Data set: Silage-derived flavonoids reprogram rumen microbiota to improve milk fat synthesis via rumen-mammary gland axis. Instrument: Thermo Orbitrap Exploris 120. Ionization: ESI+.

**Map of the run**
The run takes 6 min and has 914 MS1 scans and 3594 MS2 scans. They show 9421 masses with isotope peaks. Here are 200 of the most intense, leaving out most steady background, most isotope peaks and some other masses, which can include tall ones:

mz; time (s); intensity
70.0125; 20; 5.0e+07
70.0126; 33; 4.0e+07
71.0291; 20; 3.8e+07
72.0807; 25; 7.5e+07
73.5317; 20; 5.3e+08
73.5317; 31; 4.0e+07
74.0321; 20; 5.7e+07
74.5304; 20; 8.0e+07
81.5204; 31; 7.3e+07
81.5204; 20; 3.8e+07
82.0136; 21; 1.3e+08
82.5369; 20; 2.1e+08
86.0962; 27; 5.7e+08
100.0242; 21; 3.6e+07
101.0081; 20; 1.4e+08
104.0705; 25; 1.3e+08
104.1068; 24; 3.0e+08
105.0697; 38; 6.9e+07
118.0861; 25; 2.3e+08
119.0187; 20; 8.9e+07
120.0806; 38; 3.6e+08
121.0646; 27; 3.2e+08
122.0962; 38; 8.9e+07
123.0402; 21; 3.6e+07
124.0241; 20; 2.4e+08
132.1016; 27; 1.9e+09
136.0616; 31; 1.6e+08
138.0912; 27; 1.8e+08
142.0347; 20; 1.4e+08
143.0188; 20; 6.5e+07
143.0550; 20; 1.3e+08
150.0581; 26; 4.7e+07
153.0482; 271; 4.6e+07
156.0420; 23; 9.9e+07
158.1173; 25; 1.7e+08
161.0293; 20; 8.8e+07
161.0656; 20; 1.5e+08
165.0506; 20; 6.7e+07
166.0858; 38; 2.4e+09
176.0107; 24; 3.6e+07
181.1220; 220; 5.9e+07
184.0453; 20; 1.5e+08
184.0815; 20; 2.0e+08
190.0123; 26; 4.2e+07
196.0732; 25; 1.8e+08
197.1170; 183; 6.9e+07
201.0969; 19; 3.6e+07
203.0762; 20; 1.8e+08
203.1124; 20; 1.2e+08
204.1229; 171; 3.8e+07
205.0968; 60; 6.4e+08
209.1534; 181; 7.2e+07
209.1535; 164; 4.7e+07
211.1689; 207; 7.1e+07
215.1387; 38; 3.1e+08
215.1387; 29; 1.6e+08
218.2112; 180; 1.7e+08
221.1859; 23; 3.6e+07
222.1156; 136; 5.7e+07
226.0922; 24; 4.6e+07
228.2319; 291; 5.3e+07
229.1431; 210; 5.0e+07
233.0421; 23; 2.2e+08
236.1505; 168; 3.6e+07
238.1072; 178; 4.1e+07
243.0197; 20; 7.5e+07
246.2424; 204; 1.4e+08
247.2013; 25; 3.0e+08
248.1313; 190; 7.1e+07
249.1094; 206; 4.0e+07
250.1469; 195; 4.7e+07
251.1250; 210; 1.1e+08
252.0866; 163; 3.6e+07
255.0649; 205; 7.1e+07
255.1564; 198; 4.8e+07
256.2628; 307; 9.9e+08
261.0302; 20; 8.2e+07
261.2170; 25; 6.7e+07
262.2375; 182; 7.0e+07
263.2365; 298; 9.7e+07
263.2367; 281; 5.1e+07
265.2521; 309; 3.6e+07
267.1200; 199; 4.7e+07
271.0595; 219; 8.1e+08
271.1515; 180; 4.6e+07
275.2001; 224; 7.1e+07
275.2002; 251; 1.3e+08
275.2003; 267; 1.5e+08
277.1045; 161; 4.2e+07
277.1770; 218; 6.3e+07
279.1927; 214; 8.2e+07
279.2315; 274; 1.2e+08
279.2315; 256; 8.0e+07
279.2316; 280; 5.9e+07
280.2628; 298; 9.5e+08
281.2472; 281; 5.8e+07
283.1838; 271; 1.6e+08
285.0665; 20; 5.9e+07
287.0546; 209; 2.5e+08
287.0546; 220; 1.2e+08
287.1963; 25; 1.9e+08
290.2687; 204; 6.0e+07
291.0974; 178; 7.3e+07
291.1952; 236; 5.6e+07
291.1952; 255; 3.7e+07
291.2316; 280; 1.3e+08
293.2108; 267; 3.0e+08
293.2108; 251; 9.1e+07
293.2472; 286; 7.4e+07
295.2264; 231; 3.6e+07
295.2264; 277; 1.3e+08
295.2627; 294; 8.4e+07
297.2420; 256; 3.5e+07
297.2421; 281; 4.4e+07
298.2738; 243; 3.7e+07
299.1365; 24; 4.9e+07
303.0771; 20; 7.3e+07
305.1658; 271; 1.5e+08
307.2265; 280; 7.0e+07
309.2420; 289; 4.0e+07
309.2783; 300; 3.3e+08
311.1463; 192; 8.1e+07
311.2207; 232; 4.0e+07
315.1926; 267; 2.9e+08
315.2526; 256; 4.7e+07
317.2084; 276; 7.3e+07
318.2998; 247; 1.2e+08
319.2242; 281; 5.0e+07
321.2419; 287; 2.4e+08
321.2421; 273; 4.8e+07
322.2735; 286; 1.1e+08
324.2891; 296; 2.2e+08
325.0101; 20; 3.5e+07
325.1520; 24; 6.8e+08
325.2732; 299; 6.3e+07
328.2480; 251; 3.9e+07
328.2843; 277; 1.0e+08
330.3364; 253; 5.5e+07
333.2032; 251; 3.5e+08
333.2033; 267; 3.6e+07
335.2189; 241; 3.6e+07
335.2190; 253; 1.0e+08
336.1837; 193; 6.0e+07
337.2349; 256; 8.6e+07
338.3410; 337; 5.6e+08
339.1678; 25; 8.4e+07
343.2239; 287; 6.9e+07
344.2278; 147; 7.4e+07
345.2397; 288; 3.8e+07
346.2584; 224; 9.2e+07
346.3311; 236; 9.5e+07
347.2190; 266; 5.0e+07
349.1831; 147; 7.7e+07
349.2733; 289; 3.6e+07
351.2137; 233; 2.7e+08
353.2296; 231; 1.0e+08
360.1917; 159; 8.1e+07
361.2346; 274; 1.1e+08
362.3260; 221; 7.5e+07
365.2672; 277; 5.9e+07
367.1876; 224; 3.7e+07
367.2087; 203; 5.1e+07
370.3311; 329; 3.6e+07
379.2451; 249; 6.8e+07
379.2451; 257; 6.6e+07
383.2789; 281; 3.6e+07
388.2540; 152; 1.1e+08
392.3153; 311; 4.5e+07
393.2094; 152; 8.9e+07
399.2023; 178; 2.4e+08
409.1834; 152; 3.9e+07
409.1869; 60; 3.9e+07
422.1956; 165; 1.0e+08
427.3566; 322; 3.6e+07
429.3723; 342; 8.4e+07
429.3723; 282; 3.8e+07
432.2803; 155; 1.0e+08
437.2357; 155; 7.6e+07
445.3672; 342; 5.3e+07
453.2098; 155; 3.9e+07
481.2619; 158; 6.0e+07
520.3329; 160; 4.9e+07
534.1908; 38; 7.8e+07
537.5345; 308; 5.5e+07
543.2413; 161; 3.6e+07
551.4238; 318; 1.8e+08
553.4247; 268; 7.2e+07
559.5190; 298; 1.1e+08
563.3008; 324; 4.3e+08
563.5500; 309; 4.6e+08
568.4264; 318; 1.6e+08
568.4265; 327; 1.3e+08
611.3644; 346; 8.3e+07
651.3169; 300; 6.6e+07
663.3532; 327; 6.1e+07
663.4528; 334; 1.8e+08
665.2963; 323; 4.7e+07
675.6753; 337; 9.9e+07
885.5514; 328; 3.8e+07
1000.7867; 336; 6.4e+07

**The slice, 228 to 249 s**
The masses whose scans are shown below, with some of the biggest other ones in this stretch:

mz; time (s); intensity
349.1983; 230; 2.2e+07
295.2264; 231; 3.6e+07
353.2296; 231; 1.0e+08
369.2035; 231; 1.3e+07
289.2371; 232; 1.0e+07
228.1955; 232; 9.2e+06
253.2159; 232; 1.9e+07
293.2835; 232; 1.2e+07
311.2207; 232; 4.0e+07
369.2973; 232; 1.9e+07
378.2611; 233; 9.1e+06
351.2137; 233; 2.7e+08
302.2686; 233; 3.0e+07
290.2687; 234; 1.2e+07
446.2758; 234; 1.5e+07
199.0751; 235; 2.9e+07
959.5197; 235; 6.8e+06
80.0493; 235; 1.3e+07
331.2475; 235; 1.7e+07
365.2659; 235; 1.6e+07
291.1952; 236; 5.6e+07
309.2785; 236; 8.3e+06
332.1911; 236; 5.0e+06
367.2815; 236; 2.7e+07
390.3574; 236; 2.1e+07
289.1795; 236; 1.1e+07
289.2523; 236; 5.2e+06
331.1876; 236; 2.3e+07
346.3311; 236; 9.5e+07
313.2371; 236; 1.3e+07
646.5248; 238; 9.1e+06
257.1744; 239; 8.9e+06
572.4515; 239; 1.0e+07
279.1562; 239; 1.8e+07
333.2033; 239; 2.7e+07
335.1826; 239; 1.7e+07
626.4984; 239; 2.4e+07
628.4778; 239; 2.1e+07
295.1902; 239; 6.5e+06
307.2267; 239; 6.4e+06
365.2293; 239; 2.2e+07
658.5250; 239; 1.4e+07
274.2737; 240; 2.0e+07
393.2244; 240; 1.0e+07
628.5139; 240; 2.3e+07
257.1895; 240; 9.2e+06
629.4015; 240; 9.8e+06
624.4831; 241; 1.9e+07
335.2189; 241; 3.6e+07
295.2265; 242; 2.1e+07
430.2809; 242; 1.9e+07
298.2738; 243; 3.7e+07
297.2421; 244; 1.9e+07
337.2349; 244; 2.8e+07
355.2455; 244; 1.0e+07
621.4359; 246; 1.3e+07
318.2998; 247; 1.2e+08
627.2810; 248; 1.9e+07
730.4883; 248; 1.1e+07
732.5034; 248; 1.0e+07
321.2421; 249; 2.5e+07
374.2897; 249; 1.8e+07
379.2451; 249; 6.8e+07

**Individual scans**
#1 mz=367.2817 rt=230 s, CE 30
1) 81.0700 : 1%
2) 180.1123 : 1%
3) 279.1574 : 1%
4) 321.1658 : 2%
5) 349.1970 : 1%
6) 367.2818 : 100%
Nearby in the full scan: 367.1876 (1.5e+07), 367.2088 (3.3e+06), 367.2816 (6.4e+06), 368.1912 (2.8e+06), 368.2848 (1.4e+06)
Best ion formula, uncertain: C20H40NaO4+. A better scan would help confirm this. The spectrum may be mixed.

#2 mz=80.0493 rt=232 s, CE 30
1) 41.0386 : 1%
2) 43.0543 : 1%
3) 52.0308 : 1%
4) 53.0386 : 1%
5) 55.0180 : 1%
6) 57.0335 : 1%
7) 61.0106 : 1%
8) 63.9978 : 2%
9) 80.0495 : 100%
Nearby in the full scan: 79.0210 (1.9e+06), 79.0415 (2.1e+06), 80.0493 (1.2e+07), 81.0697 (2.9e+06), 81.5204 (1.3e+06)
Best ion formula, uncertain: C5H6N+.

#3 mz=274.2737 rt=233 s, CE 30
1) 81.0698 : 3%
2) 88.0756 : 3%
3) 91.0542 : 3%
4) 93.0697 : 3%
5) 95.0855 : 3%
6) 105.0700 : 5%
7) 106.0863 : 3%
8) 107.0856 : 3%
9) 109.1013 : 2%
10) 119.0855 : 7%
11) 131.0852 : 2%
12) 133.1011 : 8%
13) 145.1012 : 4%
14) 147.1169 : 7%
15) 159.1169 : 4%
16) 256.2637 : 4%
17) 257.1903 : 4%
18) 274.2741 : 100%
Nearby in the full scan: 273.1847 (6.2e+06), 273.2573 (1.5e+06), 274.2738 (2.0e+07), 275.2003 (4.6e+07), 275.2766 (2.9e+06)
The ion is C16H36NO2+.

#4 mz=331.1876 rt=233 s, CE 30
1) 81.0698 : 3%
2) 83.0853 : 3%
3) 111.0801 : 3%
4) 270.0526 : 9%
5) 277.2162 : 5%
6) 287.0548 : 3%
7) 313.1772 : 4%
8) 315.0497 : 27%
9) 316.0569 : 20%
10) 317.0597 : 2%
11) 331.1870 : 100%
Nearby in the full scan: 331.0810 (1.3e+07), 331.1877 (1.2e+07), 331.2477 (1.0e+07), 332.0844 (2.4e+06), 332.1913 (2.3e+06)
Best ion formula, uncertain: C18H28NaO4+. Possibly formed in the source. The spectrum may be mixed.

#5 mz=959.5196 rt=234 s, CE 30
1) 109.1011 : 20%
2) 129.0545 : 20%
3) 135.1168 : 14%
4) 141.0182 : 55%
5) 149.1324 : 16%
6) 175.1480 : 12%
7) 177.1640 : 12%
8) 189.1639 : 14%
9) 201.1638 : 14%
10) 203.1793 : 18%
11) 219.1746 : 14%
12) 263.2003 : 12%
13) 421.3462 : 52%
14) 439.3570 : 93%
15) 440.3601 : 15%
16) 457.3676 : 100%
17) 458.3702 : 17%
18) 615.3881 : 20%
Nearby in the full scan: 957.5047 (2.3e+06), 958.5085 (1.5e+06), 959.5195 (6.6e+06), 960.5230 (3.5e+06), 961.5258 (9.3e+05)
C48H79O19+; most likely C48H78O19 as [M+H]+. No structure assigned.
Candidates for C48H78O19 [M+H]+, with the chance of each: CC1OC(OC2C(OC3C(OC4CCC5(C)C(CCC6(C)C5CC=C5C7CC(C)(CO)CC(O)C7(C)CCC56C)C4(C)CO)OC(C(=O)O)C(O)C3O)OC(CO)C(O)C2O)C(O)C(O)C1O (0.20); soyasaponin A3, CC1OC(OC2C(OC3C(OC4CCC5(C)C(CCC6(C)C5CC=C5C7CC(C)(C)C(O)C(O)C7(C)CCC56C)C4(C)CO)OC(C(=O)O)C(O)C3O)OC(CO)C(O)C2O)C(O)C(O)C1O (0.10); not listed (0.70)
Assigned peaks: 109.1011 C8H13+; 129.0545 C6H9O3+; 135.1168 C10H15+; 141.0182 C6H5O4+; 149.1324 C11H17+; 175.1480 C13H19+; 177.1640 C13H21+; 189.1639 C14H21+; 201.1638 C15H21+; 203.1793 C15H23+; 219.1746 C15H23O+; 263.2003 C17H27O2+; 421.3462 C30H45O+; 439.3570 C30H47O2+; 457.3676 C30H49O3+; 615.3881 C36H55O8+

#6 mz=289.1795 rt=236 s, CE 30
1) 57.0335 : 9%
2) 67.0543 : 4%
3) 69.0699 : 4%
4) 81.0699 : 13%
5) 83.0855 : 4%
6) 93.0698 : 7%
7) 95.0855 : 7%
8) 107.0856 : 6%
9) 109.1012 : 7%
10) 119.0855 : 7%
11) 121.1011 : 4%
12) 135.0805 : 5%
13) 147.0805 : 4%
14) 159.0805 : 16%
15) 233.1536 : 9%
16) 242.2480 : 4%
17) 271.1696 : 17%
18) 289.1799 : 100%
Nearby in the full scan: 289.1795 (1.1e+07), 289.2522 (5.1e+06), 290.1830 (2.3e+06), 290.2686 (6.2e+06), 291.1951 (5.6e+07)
The ion is C18H25O3+.
Assigned peaks: 57.0335 C3H5O+; 67.0543 C5H7+; 69.0699 C5H9+; 81.0699 C6H9+; 83.0855 C6H11+; 93.0698 C7H9+; 95.0855 C7H11+; 107.0856 C8H11+; 109.1012 C8H13+; 119.0855 C9H11+; 121.1011 C9H13+; 135.0805 C9H11O+; 147.0805 C10H11O+; 159.0805 C11H11O+; 233.1536 C15H21O2+; 271.1696 C18H23O2+; 289.1799 precursor

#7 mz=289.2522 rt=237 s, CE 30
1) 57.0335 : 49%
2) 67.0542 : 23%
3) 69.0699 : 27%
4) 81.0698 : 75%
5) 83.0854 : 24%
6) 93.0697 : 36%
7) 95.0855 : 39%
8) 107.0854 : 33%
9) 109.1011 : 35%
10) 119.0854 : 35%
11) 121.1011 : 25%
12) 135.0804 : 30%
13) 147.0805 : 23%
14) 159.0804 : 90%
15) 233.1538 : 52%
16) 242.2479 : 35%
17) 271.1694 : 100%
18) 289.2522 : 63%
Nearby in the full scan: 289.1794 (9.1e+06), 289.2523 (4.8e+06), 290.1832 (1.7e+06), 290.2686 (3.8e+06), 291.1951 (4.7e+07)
C20H33O+; most likely C20H32O as [M+H]+. No structure assigned. The spectrum may be mixed.
Assigned peaks: 57.0335 C3H5O+; 67.0542 C5H7+; 69.0699 C5H9+; 81.0698 C6H9+; 83.0854 C6H11+; 93.0697 C7H9+; 95.0855 C7H11+; 107.0854 C8H11+; 109.1011 C8H13+; 119.0854 C9H11+; 121.1011 C9H13+; 135.0804 C9H11O+; 147.0805 C10H11O+; 289.2522 precursor

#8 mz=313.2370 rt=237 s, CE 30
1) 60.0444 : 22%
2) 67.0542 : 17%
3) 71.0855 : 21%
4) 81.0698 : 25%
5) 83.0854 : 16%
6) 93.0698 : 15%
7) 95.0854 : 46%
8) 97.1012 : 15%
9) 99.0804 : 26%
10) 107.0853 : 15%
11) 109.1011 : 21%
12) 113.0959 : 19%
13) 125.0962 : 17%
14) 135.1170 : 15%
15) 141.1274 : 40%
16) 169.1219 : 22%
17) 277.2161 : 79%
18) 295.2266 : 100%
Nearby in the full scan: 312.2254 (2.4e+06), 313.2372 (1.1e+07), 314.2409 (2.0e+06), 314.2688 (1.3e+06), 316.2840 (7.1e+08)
The ion is C18H33O4+.
Assigned peaks: 67.0542 C5H7+; 71.0855 C5H11+; 81.0698 C6H9+; 83.0854 C6H11+; 93.0698 C7H9+; 95.0854 C7H11+; 97.1012 C7H13+; 99.0804 C6H11O+; 107.0853 C8H11+; 109.1011 C8H13+; 113.0959 C7H13O+; 125.0962 C8H13O+; 135.1170 C10H15+; 141.1274 C9H17O+; 169.1219 C10H17O2+; 277.2161 C18H29O2+; 295.2266 C18H31O3+

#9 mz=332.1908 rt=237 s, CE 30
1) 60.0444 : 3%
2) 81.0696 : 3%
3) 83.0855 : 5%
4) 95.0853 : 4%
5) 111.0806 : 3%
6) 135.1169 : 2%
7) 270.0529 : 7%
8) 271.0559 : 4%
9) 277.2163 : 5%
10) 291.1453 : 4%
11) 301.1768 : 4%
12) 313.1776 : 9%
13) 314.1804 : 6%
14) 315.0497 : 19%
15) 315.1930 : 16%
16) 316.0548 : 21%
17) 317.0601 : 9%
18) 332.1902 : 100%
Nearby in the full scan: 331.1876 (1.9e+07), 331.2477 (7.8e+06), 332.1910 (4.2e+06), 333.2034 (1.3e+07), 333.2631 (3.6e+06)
Mass differences fit H2O to 314.1804. Low-mass fragments fit 135.1169 C10H15+, 111.0806 C7H11O+, 95.0853 C7H11+, 83.0855 C6H11+, 81.0696 C6H9+, 60.0444 C2H6NO+.

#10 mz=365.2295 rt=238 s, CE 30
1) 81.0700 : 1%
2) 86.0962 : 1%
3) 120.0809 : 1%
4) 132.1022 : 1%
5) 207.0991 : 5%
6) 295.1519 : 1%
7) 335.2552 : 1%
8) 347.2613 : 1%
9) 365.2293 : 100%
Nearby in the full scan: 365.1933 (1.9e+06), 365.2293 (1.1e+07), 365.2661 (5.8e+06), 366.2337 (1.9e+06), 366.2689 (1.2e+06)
Low-mass fragments fit 132.1022 C6H14NO2+, 120.0809 C8H10N+, 86.0962 C5H12N+, 81.0700 C6H9+.

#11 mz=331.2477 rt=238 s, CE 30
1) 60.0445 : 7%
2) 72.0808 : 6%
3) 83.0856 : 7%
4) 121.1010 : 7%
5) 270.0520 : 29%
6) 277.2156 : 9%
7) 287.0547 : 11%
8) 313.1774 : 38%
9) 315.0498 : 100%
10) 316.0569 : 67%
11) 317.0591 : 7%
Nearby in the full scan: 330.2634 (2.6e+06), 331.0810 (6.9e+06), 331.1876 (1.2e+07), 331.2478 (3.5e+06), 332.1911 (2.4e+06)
The ion is C18H35O5+. Another ion of the same compound would help confirm this. The spectrum may be mixed.

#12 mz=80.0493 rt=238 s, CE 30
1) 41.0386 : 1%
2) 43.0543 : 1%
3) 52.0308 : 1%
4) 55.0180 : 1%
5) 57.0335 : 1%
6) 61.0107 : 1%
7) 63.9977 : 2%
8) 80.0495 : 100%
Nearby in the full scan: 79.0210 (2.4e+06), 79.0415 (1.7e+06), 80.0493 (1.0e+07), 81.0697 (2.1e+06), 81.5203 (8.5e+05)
Best ion formula, uncertain: C5H6N+.

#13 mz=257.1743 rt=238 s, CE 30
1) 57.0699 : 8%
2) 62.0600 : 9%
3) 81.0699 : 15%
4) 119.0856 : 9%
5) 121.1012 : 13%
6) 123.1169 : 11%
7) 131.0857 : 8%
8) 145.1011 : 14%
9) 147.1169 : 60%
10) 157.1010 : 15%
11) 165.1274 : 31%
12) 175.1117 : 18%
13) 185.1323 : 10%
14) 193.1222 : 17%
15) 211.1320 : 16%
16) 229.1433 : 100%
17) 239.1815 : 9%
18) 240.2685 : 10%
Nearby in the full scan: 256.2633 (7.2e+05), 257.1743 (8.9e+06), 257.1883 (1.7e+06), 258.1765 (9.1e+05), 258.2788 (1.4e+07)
C14H25O4+; most likely C14H24O4 as [M+H]+. No structure assigned. Likely class: Fatty Acyls.
Assigned peaks: 57.0699 C4H9+; 81.0699 C6H9+; 119.0856 C9H11+; 121.1012 C9H13+; 123.1169 C9H15+; 131.0857 C10H11+; 145.1011 C11H13+; 147.1169 C11H15+; 157.1010 C12H13+; 165.1274 C11H17O+; 175.1117 C12H15O+; 185.1323 C14H17+; 193.1222 C12H17O2+; 211.1320 C12H19O3+; 229.1433 C12H21O4+

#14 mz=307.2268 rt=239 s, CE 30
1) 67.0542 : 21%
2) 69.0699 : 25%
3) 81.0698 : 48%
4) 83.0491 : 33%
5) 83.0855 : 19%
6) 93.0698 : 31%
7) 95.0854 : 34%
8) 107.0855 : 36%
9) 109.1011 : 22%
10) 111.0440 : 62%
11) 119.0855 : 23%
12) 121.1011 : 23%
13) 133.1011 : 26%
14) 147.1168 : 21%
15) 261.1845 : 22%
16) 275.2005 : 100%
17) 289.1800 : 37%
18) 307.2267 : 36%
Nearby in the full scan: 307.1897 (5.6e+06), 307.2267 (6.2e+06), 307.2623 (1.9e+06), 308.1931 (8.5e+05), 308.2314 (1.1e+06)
The ion is C19H31O3+.
Candidates for C19H30O3 [M+H]+, with the chance of each: CCC=CCC1C(=O)C=CC1CCCCCCCC(=O)OC (0.10); not listed (0.90)
Assigned peaks: 67.0542 C5H7+; 69.0699 C5H9+; 81.0698 C6H9+; 83.0491 C5H7O+; 83.0855 C6H11+; 93.0698 C7H9+; 95.0854 C7H11+; 107.0855 C8H11+; 109.1011 C8H13+; 111.0440 C6H7O2+; 119.0855 C9H11+; 121.1011 C9H13+; 133.1011 C10H13+; 147.1168 C11H15+; 261.1845 C17H25O2+; 275.2005 C18H27O2+; 307.2267 precursor

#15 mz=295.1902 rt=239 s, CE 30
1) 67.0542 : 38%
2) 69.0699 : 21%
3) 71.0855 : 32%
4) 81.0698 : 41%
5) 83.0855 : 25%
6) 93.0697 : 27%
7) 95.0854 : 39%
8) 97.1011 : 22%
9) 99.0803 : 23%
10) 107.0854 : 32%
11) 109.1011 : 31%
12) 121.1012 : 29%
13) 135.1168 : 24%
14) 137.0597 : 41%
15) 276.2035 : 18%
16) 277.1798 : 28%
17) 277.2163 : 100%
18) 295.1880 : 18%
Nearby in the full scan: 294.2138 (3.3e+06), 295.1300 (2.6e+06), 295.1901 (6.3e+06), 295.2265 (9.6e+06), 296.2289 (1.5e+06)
The ion is C17H27O4+. The spectrum may be mixed.
Assigned peaks: 67.0542 C5H7+; 69.0699 C5H9+; 71.0855 C5H11+; 81.0698 C6H9+; 83.0855 C6H11+; 93.0697 C7H9+; 95.0854 C7H11+; 97.1011 C7H13+; 99.0803 C6H11O+; 107.0854 C8H11+; 109.1011 C8H13+; 121.1012 C9H13+; 135.1168 C10H15+; 137.0597 C8H9O2+; 277.1798 C17H25O3+; 295.1880 precursor

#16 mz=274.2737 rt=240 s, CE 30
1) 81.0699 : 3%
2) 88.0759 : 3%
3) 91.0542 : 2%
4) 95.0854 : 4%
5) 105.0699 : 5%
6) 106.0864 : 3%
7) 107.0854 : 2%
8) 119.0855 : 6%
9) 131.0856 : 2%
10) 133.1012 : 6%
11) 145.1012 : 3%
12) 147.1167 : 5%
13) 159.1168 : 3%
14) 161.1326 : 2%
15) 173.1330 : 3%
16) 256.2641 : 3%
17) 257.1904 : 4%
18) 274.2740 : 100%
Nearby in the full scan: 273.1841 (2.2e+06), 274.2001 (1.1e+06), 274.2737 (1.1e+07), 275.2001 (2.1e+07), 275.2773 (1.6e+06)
The ion is C16H36NO2+.

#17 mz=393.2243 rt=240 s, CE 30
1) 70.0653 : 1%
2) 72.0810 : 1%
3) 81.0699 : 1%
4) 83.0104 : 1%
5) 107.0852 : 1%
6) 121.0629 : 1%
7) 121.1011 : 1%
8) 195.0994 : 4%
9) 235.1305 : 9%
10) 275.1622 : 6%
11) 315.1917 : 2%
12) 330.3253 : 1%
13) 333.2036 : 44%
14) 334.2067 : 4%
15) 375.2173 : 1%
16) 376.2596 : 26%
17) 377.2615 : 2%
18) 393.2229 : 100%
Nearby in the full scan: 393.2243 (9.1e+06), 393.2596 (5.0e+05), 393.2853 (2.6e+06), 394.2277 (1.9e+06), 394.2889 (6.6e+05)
C20H34NaO6+; most likely C20H34O6 as [M+Na]+. No structure assigned.
Assigned peaks: 195.0994 C9H16NaO3+; 235.1305 C12H20NaO3+; 275.1622 C15H24NaO3+; 333.2036 C18H30NaO4+; 393.2229 precursor

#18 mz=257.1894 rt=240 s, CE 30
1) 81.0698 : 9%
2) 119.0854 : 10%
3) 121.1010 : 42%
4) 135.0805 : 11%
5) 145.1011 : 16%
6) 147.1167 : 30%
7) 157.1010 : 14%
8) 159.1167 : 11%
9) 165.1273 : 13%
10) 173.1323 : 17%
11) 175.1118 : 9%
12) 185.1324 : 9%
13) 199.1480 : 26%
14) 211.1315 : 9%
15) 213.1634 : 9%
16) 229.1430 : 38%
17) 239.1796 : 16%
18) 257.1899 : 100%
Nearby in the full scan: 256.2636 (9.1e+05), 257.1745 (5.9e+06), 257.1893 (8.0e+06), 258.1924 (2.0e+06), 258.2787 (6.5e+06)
The ion is C18H25O+.
Assigned peaks: 81.0698 C6H9+; 119.0854 C9H11+; 121.1010 C9H13+; 135.0805 C9H11O+; 145.1011 C11H13+; 147.1167 C11H15+; 157.1010 C12H13+; 159.1167 C12H15+; 165.1273 C11H17O+; 173.1323 C13H17+; 175.1118 C12H15O+; 185.1324 C14H17+; 199.1480 C15H19+; 213.1634 C16H21+; 239.1796 C18H23+; 257.1899 precursor

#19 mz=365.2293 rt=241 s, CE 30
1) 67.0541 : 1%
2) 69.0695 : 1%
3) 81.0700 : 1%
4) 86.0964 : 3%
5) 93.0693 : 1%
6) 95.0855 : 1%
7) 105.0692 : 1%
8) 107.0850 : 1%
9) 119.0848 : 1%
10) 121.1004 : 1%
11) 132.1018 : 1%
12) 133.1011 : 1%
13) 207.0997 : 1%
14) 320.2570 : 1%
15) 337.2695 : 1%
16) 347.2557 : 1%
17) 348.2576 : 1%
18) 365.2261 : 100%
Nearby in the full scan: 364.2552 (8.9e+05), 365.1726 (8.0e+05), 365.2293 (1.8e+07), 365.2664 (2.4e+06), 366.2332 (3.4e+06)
Low-mass fragments fit 133.1011 C10H13+, 132.1018 C6H14NO2+, 107.0850 C8H11+, 95.0855 C7H11+, 93.0693 C7H9+, 86.0964 C5H12N+, 81.0700 C6H9+, 69.0695 C5H9+, 67.0541 C5H7+.

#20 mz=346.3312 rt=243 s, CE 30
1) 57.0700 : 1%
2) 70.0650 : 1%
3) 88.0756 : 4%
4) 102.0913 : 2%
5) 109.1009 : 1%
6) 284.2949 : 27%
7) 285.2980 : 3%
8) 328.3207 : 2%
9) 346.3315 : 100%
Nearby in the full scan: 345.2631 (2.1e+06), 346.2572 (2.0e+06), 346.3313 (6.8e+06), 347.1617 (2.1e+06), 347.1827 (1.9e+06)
[M+H]+ of C20H43NO3; a weak lead is 2-[2-(2-hydroxyethoxy)ethyl-tetradecylamino]ethanol, CCCCCCCCCCCCCCN(CCO)CCOCCO or something close to it.
Assigned peaks: 88.0756 C4H10NO+; 102.0913 C5H12NO+; 284.2949 C18H38NO+; 328.3207 C20H42NO2+; 346.3315 precursor

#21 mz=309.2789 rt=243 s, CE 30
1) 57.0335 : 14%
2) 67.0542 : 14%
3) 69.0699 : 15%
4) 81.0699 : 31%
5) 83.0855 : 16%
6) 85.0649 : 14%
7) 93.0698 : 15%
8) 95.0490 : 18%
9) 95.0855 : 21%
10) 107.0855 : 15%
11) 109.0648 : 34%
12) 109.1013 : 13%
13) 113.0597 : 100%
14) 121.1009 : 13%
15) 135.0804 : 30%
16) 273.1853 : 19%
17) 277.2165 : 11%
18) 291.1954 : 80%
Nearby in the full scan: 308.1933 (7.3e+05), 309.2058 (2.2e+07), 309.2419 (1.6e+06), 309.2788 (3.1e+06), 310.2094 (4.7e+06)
The ion is C20H37O2+.
Assigned peaks: 57.0335 C3H5O+; 67.0542 C5H7+; 69.0699 C5H9+; 81.0699 C6H9+; 83.0855 C6H11+; 85.0649 C5H9O+; 93.0698 C7H9+; 95.0490 C6H7O+; 95.0855 C7H11+; 107.0855 C8H11+; 109.0648 C7H9O+; 109.1013 C8H13+; 113.0597 C6H9O2+; 121.1009 C9H13+; 135.0804 C9H11O+

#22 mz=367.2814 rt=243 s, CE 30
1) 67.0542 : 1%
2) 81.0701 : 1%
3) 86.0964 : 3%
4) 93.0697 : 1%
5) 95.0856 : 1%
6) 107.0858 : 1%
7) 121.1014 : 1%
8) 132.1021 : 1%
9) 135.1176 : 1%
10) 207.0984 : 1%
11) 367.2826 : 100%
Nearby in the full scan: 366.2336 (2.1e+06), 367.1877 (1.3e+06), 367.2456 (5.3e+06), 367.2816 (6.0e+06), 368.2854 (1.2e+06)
Low-mass fragments fit 132.1021 C6H14NO2+, 121.1014 C9H13+, 107.0858 C8H11+, 95.0856 C7H11+, 93.0697 C7H9+, 86.0964 C5H12N+, 81.0701 C6H9+, 67.0542 C5H7+. The spectrum may be mixed.

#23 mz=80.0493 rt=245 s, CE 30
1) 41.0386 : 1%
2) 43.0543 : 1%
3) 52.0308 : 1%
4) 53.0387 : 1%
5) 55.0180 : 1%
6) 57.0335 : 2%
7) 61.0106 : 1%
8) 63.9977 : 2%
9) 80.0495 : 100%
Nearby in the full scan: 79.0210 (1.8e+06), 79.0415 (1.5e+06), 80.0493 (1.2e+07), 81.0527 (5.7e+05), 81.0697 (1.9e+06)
Best ion formula, uncertain: C5H6N+.

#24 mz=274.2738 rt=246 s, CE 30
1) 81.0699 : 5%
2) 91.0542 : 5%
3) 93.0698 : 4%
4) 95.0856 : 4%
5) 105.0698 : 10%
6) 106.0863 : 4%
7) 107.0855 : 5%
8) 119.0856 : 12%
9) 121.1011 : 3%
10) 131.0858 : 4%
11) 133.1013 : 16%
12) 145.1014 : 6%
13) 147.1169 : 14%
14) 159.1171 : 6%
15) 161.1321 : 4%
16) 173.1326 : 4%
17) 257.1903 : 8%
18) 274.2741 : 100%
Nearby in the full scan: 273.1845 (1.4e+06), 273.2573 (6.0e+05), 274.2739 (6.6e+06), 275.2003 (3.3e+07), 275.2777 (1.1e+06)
The ion is C16H36NO2+.

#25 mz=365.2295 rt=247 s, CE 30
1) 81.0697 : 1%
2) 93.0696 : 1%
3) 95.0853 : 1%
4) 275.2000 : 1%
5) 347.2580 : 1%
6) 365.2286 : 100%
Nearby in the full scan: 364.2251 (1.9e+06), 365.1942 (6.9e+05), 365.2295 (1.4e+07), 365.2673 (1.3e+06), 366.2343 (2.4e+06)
The ion is C19H34NaO5+. Another ion of the same compound would help confirm this.
Assigned peaks: 81.0697 C6H9+; 93.0696 C7H9+; 95.0853 C7H11+; 275.2000 C18H27O2+; 365.2286 precursor

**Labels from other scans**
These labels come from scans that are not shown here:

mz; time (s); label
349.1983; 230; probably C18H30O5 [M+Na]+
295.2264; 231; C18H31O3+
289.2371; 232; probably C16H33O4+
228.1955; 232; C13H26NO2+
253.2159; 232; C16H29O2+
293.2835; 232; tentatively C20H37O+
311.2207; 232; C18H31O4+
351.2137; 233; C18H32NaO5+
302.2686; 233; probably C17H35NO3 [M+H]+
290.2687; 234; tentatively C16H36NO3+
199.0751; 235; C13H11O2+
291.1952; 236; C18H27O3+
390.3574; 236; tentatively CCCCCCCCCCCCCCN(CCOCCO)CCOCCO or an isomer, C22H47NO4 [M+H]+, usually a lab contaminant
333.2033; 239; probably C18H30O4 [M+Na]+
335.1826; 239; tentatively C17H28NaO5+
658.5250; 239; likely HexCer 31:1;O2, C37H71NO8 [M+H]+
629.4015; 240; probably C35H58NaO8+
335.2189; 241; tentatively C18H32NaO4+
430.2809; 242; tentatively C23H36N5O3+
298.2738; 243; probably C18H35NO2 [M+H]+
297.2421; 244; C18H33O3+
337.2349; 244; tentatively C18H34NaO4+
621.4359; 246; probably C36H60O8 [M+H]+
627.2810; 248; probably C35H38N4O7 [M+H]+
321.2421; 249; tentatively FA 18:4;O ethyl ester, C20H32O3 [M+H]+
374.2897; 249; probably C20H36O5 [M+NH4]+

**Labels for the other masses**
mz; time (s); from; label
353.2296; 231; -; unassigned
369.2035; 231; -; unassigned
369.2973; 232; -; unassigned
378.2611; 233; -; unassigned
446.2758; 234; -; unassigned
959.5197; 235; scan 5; probably C48H78O19 [M+H]+
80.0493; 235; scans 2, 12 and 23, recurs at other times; tentatively C5H6N+ (perhaps background, or a peak's tail)
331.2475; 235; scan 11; probably C18H35O5+ (the spectrum may be mixed)
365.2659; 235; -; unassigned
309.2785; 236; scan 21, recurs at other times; C20H37O2+ (perhaps background, or a peak's tail)
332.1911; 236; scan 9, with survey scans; probably an isotope peak of 331.1876
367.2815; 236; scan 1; tentatively C20H40NaO4+ (the spectrum may be mixed)
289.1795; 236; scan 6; C18H25O3+
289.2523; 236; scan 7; probably C20H32O [M+H]+ (the spectrum may be mixed)
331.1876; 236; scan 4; tentatively C18H28NaO4+ (the spectrum may be mixed)
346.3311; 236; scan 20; tentatively 2-[2-(2-hydroxyethoxy)ethyl-tetradecylamino]ethanol or an isomer, C20H43NO3 [M+H]+, usually a lab contaminant
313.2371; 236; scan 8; C18H33O4+
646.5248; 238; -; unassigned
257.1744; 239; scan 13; probably C14H24O4 [M+H]+
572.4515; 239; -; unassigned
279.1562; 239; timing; probably [M+Na]+ of the molecule that gives 257.1744 (C14H24O4)
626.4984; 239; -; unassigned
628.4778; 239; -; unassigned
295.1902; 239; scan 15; C17H27O4+ (the spectrum may be mixed)
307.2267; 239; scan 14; C19H31O3+
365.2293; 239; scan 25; probably C19H34NaO5+
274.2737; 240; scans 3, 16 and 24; probably C16H36NO2+
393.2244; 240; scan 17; probably C20H34O6 [M+Na]+
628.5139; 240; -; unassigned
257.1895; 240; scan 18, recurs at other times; C18H25O+ (perhaps background, or a peak's tail)
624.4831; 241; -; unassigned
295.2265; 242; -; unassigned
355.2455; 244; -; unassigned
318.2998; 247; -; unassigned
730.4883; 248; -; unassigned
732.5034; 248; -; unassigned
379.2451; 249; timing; probably [M+Na]+ of the molecule that gives 374.2897 (C20H36O5)

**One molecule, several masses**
- At 239 s, 2 masses probably come from one molecule, C14H24O4: 257.1744 [M+H]+ and 279.1562 [M+Na]+.
- At 249 s, 2 masses probably come from one molecule, C20H36O5: 374.2897 [M+NH4]+ and 379.2451 [M+Na]+.